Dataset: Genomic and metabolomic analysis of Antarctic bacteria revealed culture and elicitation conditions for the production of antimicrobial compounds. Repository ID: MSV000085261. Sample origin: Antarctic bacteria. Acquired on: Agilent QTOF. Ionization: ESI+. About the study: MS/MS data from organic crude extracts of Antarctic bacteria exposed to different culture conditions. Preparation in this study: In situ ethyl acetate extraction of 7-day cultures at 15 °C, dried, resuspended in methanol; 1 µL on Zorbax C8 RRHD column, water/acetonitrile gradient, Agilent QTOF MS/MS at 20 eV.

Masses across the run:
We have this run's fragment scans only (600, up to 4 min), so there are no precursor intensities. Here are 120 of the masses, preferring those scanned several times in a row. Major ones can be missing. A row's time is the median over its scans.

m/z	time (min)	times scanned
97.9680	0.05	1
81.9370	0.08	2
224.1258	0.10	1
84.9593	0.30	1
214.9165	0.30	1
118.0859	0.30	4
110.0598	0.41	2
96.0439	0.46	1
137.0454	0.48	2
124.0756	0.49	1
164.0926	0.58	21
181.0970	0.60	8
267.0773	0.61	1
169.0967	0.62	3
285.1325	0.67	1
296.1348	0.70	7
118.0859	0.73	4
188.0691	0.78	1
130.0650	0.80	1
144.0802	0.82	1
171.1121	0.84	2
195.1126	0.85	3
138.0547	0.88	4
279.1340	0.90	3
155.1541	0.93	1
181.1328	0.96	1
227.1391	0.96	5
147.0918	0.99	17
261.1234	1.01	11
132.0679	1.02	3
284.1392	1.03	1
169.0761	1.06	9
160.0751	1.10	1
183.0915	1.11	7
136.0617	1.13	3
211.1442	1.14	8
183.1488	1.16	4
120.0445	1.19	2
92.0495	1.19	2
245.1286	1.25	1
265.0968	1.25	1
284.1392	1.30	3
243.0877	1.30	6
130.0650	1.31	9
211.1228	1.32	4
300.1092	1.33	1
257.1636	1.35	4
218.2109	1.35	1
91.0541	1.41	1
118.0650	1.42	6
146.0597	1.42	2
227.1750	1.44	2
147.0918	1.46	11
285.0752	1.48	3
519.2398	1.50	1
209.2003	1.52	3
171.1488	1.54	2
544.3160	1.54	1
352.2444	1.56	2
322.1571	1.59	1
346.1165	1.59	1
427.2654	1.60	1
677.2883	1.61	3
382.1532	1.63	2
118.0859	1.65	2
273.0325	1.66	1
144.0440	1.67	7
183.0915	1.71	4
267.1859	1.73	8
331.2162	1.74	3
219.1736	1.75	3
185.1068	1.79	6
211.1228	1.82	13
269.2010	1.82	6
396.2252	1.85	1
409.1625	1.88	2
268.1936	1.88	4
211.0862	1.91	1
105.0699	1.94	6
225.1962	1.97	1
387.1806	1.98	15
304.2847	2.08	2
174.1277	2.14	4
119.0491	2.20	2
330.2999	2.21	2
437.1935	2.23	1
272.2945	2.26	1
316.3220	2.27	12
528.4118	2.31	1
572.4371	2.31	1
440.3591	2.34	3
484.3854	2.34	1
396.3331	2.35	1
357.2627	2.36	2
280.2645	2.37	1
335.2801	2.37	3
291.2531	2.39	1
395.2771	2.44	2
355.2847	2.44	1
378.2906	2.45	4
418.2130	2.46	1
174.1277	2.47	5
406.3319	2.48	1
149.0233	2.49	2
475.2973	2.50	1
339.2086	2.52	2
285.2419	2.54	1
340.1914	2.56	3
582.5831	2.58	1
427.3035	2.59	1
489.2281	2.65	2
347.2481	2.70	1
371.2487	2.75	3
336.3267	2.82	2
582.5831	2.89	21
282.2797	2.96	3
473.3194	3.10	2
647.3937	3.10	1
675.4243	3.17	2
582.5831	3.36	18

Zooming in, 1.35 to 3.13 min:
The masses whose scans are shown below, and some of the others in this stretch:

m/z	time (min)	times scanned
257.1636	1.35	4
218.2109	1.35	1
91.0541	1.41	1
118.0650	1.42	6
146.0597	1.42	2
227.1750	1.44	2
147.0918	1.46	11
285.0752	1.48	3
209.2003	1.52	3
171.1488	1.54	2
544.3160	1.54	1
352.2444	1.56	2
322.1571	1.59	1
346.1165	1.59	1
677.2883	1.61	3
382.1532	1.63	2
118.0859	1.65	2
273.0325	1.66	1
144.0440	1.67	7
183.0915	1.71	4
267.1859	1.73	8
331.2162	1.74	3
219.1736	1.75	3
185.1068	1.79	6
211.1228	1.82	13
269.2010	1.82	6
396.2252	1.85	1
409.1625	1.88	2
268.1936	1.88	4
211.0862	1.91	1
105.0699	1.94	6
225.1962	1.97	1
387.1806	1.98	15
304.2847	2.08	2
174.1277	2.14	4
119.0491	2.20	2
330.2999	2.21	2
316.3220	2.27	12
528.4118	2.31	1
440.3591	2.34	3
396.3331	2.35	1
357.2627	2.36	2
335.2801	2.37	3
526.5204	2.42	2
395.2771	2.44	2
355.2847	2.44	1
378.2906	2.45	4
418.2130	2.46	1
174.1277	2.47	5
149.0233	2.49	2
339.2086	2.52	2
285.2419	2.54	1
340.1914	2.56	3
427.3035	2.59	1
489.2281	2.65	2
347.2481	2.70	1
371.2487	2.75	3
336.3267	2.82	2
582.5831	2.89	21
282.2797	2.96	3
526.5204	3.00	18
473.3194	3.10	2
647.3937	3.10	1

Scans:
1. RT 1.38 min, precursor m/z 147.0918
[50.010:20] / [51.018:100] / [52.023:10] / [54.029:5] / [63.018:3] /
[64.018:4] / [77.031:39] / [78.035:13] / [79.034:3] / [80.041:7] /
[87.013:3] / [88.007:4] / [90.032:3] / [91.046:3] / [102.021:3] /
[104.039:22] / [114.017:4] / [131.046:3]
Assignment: Best ion formula, uncertain: C9H11N2+. Some main peaks are unassigned, so the spectrum may be mixed.

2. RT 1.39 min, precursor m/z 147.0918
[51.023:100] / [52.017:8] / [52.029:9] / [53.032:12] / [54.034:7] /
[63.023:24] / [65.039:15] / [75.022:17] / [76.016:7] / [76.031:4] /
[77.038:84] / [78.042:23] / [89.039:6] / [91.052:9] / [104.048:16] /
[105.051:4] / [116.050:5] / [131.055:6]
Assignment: [M+H]+ of C9H10N2, probably Dimethylbenzimidazole, Cc1cc2nc[nH]c2cc1C. (p = 0.72).
Annotated peaks:
  116.050 C8H6N+ (loss of CH5N)
  104.048 C7H6N+ (loss of C2H5N)
  89.039 C7H5+ (loss of C2H6N2)
  77.038 C6H5+ phenyl
  65.039 C5H5+ (loss of C4H6N2)
  63.023 C5H3+ (loss of C4H8N2)
  54.034 C3H4N+ (loss of C6H7N)
  52.017 C3H2N+ (loss of C6H9N)
  51.023 C4H3+ (loss of C5H8N2)
Ranked candidates for C9H10N2 [M+H]+:
  Dimethylbenzimidazole, Cc1cc2nc[nH]c2cc1C 0.72
  none of these 0.28

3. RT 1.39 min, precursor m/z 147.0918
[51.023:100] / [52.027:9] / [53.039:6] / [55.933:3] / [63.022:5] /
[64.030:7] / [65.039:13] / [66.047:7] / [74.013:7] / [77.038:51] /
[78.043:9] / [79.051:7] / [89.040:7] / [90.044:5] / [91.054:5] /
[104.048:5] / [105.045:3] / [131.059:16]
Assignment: [M+H]+ of C9H10N2, probably Dimethylbenzimidazole, Cc1cc2nc[nH]c2cc1C. (p = 0.72).
Annotated peaks:
  131.059 C8H7N2+ (loss of CH4)
  104.048 C7H6N+ (loss of C2H5N)
  91.054 C7H7+ (loss of C2H4N2)
  89.040 C7H5+ (loss of C2H6N2)
  77.038 C6H5+ phenyl
  65.039 C5H5+ (loss of C4H6N2)
  63.022 C5H3+ (loss of C4H8N2)
  53.039 C4H5+ (loss of C5H6N2)
  51.023 C4H3+ (loss of C5H8N2)
Ranked candidates for C9H10N2 [M+H]+:
  Dimethylbenzimidazole, Cc1cc2nc[nH]c2cc1C 0.72
  none of these 0.28

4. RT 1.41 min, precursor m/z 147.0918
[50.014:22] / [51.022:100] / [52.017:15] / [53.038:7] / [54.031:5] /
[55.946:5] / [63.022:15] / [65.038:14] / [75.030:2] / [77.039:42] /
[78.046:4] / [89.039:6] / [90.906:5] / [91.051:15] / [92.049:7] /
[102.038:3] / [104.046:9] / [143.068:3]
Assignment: [M+H]+ of C9H10N2, probably Dimethylbenzimidazole, Cc1cc2nc[nH]c2cc1C. (p = 0.71).
Annotated peaks:
  92.049 C6H6N+ (loss of C3H5N)
  89.039 C7H5+ (loss of C2H6N2)
  77.039 C6H5+ phenyl
  65.038 C5H5+ (loss of C4H6N2)
  63.022 C5H3+ (loss of C4H8N2)
  53.038 C4H5+ (loss of C5H6N2)
  52.017 C3H2N+ (loss of C6H9N)
  51.022 C4H3+ (loss of C5H8N2)
Ranked candidates for C9H10N2 [M+H]+:
  Dimethylbenzimidazole, Cc1cc2nc[nH]c2cc1C 0.71
  none of these 0.29

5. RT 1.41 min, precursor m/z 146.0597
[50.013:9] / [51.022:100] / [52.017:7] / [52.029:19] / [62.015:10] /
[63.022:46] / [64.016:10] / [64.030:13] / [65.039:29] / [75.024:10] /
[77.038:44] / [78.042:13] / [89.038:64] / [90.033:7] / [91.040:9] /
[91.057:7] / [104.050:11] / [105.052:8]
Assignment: The ion is C9H8NO+. (p = 1.00).
Annotated peaks:
  104.050 C7H6N+ (loss of C2H2O)
  90.033 C6H4N+ (loss of C3H4O)
  89.038 C7H5+ (loss of C2H3NO)
  77.038 C6H5+ (loss of C3H3NO)
  65.039 C5H5+ (loss of C4H3NO)
  63.022 C5H3+ (loss of C4H5NO)
  52.017 C3H2N+ (loss of C6H6O)
  51.022 C4H3+ (loss of C5H5NO)

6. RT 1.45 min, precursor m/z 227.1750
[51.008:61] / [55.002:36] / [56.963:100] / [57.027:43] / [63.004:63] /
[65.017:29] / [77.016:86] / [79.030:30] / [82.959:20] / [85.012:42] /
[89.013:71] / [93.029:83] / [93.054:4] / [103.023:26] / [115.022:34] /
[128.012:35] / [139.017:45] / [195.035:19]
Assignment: Best ion formula, uncertain: C12H23N2O2+. This scan alone may not settle the call. Some main peaks are unassigned, so the spectrum may be mixed.

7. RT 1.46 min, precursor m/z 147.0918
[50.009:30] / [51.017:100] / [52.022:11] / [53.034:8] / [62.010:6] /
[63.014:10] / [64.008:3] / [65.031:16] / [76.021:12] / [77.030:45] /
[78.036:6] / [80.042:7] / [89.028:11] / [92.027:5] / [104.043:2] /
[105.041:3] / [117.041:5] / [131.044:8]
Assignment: Best ion formula, uncertain: C9H11N2+. Some main peaks are unassigned, so the spectrum may be mixed.

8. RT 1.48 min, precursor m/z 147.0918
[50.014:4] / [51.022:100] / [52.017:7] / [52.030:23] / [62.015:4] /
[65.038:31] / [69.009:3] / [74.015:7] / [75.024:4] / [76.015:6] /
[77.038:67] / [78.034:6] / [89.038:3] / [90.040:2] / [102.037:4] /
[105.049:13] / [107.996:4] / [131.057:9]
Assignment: [M+H]+ of C9H10N2, probably Dimethylbenzimidazole, Cc1cc2nc[nH]c2cc1C. (p = 0.70).
Annotated peaks:
  78.034 C5H4N+ (loss of C4H7N)
  77.038 C6H5+ phenyl
  65.038 C5H5+ (loss of C4H6N2)
  52.017 C3H2N+ (loss of C6H9N)
  51.022 C4H3+ (loss of C5H8N2)
Ranked candidates for C9H10N2 [M+H]+:
  Dimethylbenzimidazole, Cc1cc2nc[nH]c2cc1C 0.70
  none of these 0.30

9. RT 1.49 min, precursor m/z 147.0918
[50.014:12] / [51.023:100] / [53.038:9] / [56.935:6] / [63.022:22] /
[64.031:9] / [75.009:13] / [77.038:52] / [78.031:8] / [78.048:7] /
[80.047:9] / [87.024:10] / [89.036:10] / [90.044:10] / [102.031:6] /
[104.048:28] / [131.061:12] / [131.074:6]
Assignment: Likely formula C9H10N2 ([M+H]+, ion C9H11N2+). (p = 0.78).
Annotated peaks:
  131.061 C8H7N2+ (loss of CH4)
  104.048 C7H6N+ (loss of C2H5N)
  77.038 C6H5+ (loss of C3H6N2)
  63.022 C5H3+ (loss of C4H8N2)
  53.038 C4H5+ (loss of C5H6N2)
  51.023 C4H3+ (loss of C5H8N2)
Ranked candidates for C9H10N2 [M+H]+:
  Dimethylbenzimidazole, Cc1cc2nc[nH]c2cc1C 0.50
  1,3-Dimethylpyrrolo[1,2-a]pyrazine, Cc1cn2cccc2c(C)n1 0.06
  3,4-Dimethylpyrrolo[1,2-a]pyrazine, Cc1ncc2cccn2c1C 0.05
  none of these 0.39

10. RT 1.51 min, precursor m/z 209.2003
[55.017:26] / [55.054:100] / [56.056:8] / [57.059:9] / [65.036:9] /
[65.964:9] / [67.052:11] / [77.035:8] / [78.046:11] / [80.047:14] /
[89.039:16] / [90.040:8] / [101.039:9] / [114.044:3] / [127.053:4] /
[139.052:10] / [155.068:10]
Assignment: The ion is C13H25N2+. This scan alone may not settle the call. (p = 0.97).
Annotated peaks:
  89.039 C7H5+
  67.052 C5H7+
  55.054 C4H7+

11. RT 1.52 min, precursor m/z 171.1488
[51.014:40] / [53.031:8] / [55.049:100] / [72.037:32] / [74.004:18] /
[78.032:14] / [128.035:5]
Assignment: The ion is C9H19N2O+. This scan alone may not settle the call. Some main peaks are unassigned, so the spectrum may be mixed.

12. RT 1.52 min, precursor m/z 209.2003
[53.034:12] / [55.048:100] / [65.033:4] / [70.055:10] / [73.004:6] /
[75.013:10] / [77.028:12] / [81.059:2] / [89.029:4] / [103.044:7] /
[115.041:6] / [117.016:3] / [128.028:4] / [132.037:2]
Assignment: The ion is C13H25N2+. This scan alone may not settle the call. Some main peaks are unassigned, so the spectrum may be mixed.

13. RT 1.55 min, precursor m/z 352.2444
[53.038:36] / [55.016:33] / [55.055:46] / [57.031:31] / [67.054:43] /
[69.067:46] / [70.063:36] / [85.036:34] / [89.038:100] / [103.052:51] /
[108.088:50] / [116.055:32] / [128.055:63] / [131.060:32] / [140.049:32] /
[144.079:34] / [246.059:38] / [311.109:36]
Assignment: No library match. No confident formula. By mass alone: 89.038 C7H5+, 55.055 C4H7+, 55.016 C3H3O+.

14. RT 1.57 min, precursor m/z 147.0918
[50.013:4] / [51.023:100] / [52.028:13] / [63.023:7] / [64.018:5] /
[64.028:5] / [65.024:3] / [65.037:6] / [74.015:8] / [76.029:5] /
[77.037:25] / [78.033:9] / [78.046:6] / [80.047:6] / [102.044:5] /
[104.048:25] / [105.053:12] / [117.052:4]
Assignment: Tentatively Dimethylbenzimidazole, Cc1cc2nc[nH]c2cc1C (C9H10N2, [M+H]+). (p = 0.50).
Annotated peaks:
  104.048 C7H6N+ (loss of C2H5N)
  78.033 C5H4N+ (loss of C4H7N)
  77.037 C6H5+ (loss of C3H6N2)
  65.037 C5H5+ (loss of C4H6N2)
  64.018 C4H2N+ (loss of C5H9N)
  63.023 C5H3+ (loss of C4H8N2)
  51.023 C4H3+ (loss of C5H8N2)
Ranked candidates for C9H10N2 [M+H]+:
  Dimethylbenzimidazole, Cc1cc2nc[nH]c2cc1C 0.50
  1,3-Dimethylpyrrolo[1,2-a]pyrazine, Cc1cn2cccc2c(C)n1 0.06
  3,4-Dimethylpyrrolo[1,2-a]pyrazine, Cc1ncc2cccn2c1C 0.05
  none of these 0.39

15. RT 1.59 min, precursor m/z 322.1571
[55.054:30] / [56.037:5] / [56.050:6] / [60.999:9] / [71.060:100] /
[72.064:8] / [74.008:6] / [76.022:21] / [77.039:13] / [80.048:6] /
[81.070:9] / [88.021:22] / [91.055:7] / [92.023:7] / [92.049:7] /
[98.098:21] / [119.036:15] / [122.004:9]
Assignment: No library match. Ranked ion formulas (unconfirmed): C16H24N3O2S+ 0.31. By mass alone: 98.098 C6H12N+, 91.055 C7H7+, 81.070 C6H9+, 77.039 C6H5+, 71.060 C3H7N2+, 56.050 C3H6N+, 55.054 C4H7+.

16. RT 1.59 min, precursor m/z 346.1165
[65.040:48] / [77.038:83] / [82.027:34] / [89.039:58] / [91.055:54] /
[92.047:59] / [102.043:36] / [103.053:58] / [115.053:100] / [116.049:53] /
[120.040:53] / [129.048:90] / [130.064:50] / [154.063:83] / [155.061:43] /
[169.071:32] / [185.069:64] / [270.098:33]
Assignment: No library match. No confident formula.

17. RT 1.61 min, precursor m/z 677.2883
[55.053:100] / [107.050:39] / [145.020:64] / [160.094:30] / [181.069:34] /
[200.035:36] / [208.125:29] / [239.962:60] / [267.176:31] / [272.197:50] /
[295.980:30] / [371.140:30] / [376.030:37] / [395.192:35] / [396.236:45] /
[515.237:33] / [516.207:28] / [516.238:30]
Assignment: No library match. No confident formula. Losses from the precursor: C6H10O5 to 515.237. By mass alone: 55.053 C4H7+.

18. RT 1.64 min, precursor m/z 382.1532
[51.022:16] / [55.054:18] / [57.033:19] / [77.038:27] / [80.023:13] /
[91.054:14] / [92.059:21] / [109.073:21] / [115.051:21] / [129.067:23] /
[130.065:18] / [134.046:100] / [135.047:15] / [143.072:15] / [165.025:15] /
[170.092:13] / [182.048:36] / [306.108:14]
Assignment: [M+H]+ of C16H23N5O4S, probably CSc1nc(NCC=C(C)C)c2ncn(C3OC(CO)C(O)C3O)c2n1. (p = 0.71).
Annotated peaks:
  170.092 C7H12N3O2+
  130.065 C9H8N+
  115.051 C4H7N2O2+
  91.054 C7H7+
  80.023 C3H2N3+
  77.038 C6H5+
  57.033 C3H5O+
  55.054 C4H7+ from *C=C(C)C
  51.022 C4H3+
Ranked candidates for C16H23N5O4S [M+H]+:
  CSc1nc(NCC=C(C)C)c2ncn(C3OC(CO)C(O)C3O)c2n1 0.71
  none of these 0.29

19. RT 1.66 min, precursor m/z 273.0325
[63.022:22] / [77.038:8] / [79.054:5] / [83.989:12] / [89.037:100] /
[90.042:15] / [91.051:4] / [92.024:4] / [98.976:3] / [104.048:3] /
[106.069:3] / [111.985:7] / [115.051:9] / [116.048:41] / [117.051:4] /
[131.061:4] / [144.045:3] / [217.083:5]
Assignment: Tentatively Indolokine A5, O=C(O)c1csc(C(=O)c2c[nH]c3ccccc23)n1 (C13H8N2O3S, [M+H]+). (p = 0.68).
Annotated peaks:
  116.048 C8H6N+
  111.985 C4H2NOS+
  89.037 C7H5+
  83.989 C3H2NS+
  77.038 C6H5+
  63.022 C5H3+
Ranked candidates for C13H8N2O3S [M+H]+:
  Indolokine A5, O=C(O)c1csc(C(=O)c2c[nH]c3ccccc23)n1 0.68
  none of these 0.32

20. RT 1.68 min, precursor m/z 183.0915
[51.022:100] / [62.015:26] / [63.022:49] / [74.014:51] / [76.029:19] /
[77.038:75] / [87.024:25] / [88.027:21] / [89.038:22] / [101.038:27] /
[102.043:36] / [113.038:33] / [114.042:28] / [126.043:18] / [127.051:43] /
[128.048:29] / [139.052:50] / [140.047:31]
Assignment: Likely formula C12H10N2 ([M+H]+, ion C12H11N2+). (p = 0.97).
Annotated peaks:
  139.052 C11H7+ (loss of CH4N2)
  128.048 C9H6N+ (loss of C3H5N)
  113.038 C9H5+ (loss of C3H6N2)
  101.038 C8H5+ (loss of C4H6N2)
  89.038 C7H5+ (loss of C5H6N2)
  77.038 C6H5+
  63.022 C5H3+
  51.022 C4H3+
Ranked candidates for C12H10N2 [M+H]+:
  5,10-dihydrophenazine, c1ccc2c(c1)Nc1ccccc1N2 0.07
  9H-carbazol-3-amine, Nc1ccc2[nH]c3ccccc3c2c1 0.05
  none of these 0.88

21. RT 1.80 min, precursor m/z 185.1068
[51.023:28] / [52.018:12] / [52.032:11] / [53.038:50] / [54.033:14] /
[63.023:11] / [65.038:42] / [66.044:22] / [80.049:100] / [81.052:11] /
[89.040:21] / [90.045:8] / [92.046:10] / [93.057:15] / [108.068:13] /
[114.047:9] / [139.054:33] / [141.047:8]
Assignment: Likely formula C12H12N2 ([M+H]+, ion C12H13N2+). (p = 0.98).
Annotated peaks:
  139.054 C11H7+ (loss of CH6N2)
  80.049 C5H6N+
  65.038 C5H5+
  63.023 C5H3+
  54.033 C3H4N+
  53.038 C4H5+
  52.018 C3H2N+
  51.023 C4H3+

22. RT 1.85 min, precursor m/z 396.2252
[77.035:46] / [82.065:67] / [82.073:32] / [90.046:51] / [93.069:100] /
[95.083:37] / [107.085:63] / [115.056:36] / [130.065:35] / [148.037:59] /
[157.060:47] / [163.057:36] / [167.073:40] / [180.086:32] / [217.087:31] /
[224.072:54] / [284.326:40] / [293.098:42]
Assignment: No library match. No confident formula. By mass alone: 130.065 C9H8N+, 107.085 C8H11+. Commonly read as 130.065 (indole methylene), though other structures fit.

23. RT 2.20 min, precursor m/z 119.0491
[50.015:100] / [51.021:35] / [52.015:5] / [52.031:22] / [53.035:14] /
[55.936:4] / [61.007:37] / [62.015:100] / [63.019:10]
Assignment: The ion is C8H7O+. (p = 0.98).
Annotated peaks:
  51.021 C4H3+ (loss of C4H4O)

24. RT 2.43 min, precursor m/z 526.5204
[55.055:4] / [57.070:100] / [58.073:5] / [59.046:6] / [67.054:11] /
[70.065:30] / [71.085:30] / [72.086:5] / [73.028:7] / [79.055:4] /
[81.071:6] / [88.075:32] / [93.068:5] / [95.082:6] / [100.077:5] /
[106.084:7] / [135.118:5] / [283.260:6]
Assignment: The ion is C33H68NO3+. (p = 0.96).
Annotated peaks:
  283.260 C18H35O2+
  81.071 C6H9+
  79.055 C6H7+
  73.028 C3H5O2+
  71.085 C5H11+
  67.054 C5H7+
  57.070 C4H9+
  55.055 C4H7+

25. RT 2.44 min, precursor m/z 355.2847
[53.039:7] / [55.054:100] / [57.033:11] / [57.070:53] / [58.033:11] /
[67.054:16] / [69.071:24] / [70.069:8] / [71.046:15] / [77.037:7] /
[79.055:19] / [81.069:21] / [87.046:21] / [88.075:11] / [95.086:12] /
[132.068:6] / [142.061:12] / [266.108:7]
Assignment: The ion is C21H39O4+. (p = 1.00).
Annotated peaks:
  95.086 C7H11+
  81.069 C6H9+
  79.055 C6H7+
  77.037 C6H5+
  69.071 C5H9+
  67.054 C5H7+
  57.070 C4H9+
  57.033 C3H5O+
  55.054 C4H7+
  53.039 C4H5+

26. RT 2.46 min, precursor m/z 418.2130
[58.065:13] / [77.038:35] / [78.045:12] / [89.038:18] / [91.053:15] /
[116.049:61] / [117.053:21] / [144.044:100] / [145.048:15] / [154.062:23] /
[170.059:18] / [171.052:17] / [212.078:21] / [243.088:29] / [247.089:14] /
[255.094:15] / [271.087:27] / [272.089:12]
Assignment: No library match. Ranked ion formulas (unconfirmed): C23H33NO4P+ 0.19. By mass alone: 58.065 C3H8N+.

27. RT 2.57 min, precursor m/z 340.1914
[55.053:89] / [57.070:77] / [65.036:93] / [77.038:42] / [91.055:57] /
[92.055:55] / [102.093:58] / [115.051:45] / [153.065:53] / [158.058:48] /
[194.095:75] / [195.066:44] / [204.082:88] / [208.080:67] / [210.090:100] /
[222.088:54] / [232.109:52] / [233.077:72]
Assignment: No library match. No confident formula. By mass alone: 57.070 C4H9+, 55.053 C4H7+.

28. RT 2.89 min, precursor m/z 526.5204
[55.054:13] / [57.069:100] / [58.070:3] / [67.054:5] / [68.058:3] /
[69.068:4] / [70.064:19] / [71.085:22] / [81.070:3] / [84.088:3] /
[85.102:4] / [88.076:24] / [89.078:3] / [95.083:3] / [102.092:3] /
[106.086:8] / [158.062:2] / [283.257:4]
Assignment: The ion is C33H68NO3+. (p = 0.96).
Annotated peaks:
  71.085 C5H11+
  69.068 C5H9+
  67.054 C5H7+
  57.069 C4H9+
  55.054 C4H7+

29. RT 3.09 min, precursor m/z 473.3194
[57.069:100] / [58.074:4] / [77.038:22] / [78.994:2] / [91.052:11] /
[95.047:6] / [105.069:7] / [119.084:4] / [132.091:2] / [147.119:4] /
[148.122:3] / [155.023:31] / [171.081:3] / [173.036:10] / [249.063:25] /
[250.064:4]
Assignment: The ion is C29H46O3P+. (p = 0.98). Class: Benzene and substituted derivatives.
Annotated peaks:
  173.036 C7H10O3P+
  119.084 C9H11+
  105.069 C8H9+
  77.038 C6H5+
  57.069 C4H9+

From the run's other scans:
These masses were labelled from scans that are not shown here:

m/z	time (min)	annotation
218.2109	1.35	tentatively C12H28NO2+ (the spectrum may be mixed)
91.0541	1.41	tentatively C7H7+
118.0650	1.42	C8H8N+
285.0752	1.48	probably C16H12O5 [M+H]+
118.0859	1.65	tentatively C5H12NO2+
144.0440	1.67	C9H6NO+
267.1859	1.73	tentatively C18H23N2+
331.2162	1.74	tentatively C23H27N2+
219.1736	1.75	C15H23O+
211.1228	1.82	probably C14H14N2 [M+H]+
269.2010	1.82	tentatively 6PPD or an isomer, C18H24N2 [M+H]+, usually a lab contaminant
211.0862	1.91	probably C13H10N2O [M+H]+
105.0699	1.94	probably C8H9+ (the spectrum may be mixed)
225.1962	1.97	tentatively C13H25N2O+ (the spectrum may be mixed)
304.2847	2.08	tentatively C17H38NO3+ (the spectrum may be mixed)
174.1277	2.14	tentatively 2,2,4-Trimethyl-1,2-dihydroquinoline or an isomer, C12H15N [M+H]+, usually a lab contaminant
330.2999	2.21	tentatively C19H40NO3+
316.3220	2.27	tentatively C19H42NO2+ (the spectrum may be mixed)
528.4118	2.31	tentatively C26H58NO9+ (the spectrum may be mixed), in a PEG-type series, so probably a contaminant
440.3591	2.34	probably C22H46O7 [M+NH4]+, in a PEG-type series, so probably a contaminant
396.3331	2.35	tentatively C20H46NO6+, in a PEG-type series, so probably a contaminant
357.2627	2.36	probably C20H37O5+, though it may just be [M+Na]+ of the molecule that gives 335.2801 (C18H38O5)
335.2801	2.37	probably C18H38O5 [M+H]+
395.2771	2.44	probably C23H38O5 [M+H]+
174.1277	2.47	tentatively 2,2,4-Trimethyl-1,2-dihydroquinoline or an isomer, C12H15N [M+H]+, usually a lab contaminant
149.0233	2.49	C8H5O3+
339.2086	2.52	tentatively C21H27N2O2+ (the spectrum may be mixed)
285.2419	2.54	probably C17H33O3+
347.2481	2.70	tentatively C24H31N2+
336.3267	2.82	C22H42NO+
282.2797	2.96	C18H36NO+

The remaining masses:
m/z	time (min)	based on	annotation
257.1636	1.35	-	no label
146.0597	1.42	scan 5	C9H8NO+
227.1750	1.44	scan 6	tentatively C12H23N2O2+ (the spectrum may be mixed)
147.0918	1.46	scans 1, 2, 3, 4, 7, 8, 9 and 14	likely Dimethylbenzimidazole, C9H10N2 [M+H]+
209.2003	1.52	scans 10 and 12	probably C13H25N2+
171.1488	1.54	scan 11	probably C9H19N2O+ (the spectrum may be mixed)
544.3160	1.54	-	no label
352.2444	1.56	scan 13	no label
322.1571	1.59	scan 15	no label
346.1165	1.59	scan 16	no label
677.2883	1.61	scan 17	no label
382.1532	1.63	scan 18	likely CSc1nc(NCC=C(C)C)c2ncn(C3OC(CO)C(O)C3O)c2n1, C16H23N5O4S [M+H]+
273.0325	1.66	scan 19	tentatively Indolokine A5, C13H8N2O3S [M+H]+
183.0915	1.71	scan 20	probably C12H10N2 [M+H]+
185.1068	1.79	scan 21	probably C12H12N2 [M+H]+
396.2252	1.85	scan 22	no label
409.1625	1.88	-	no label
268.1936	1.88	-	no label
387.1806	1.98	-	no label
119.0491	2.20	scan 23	C8H7O+
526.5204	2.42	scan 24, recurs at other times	C33H68NO3+ (perhaps background, or a peak's tail)
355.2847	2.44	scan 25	C21H39O4+
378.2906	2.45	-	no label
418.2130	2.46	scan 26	no label
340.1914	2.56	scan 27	no label
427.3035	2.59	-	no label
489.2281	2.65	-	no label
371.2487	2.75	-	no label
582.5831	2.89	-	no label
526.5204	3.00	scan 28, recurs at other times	C33H68NO3+ (perhaps background, or a peak's tail)
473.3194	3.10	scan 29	C29H46O3P+
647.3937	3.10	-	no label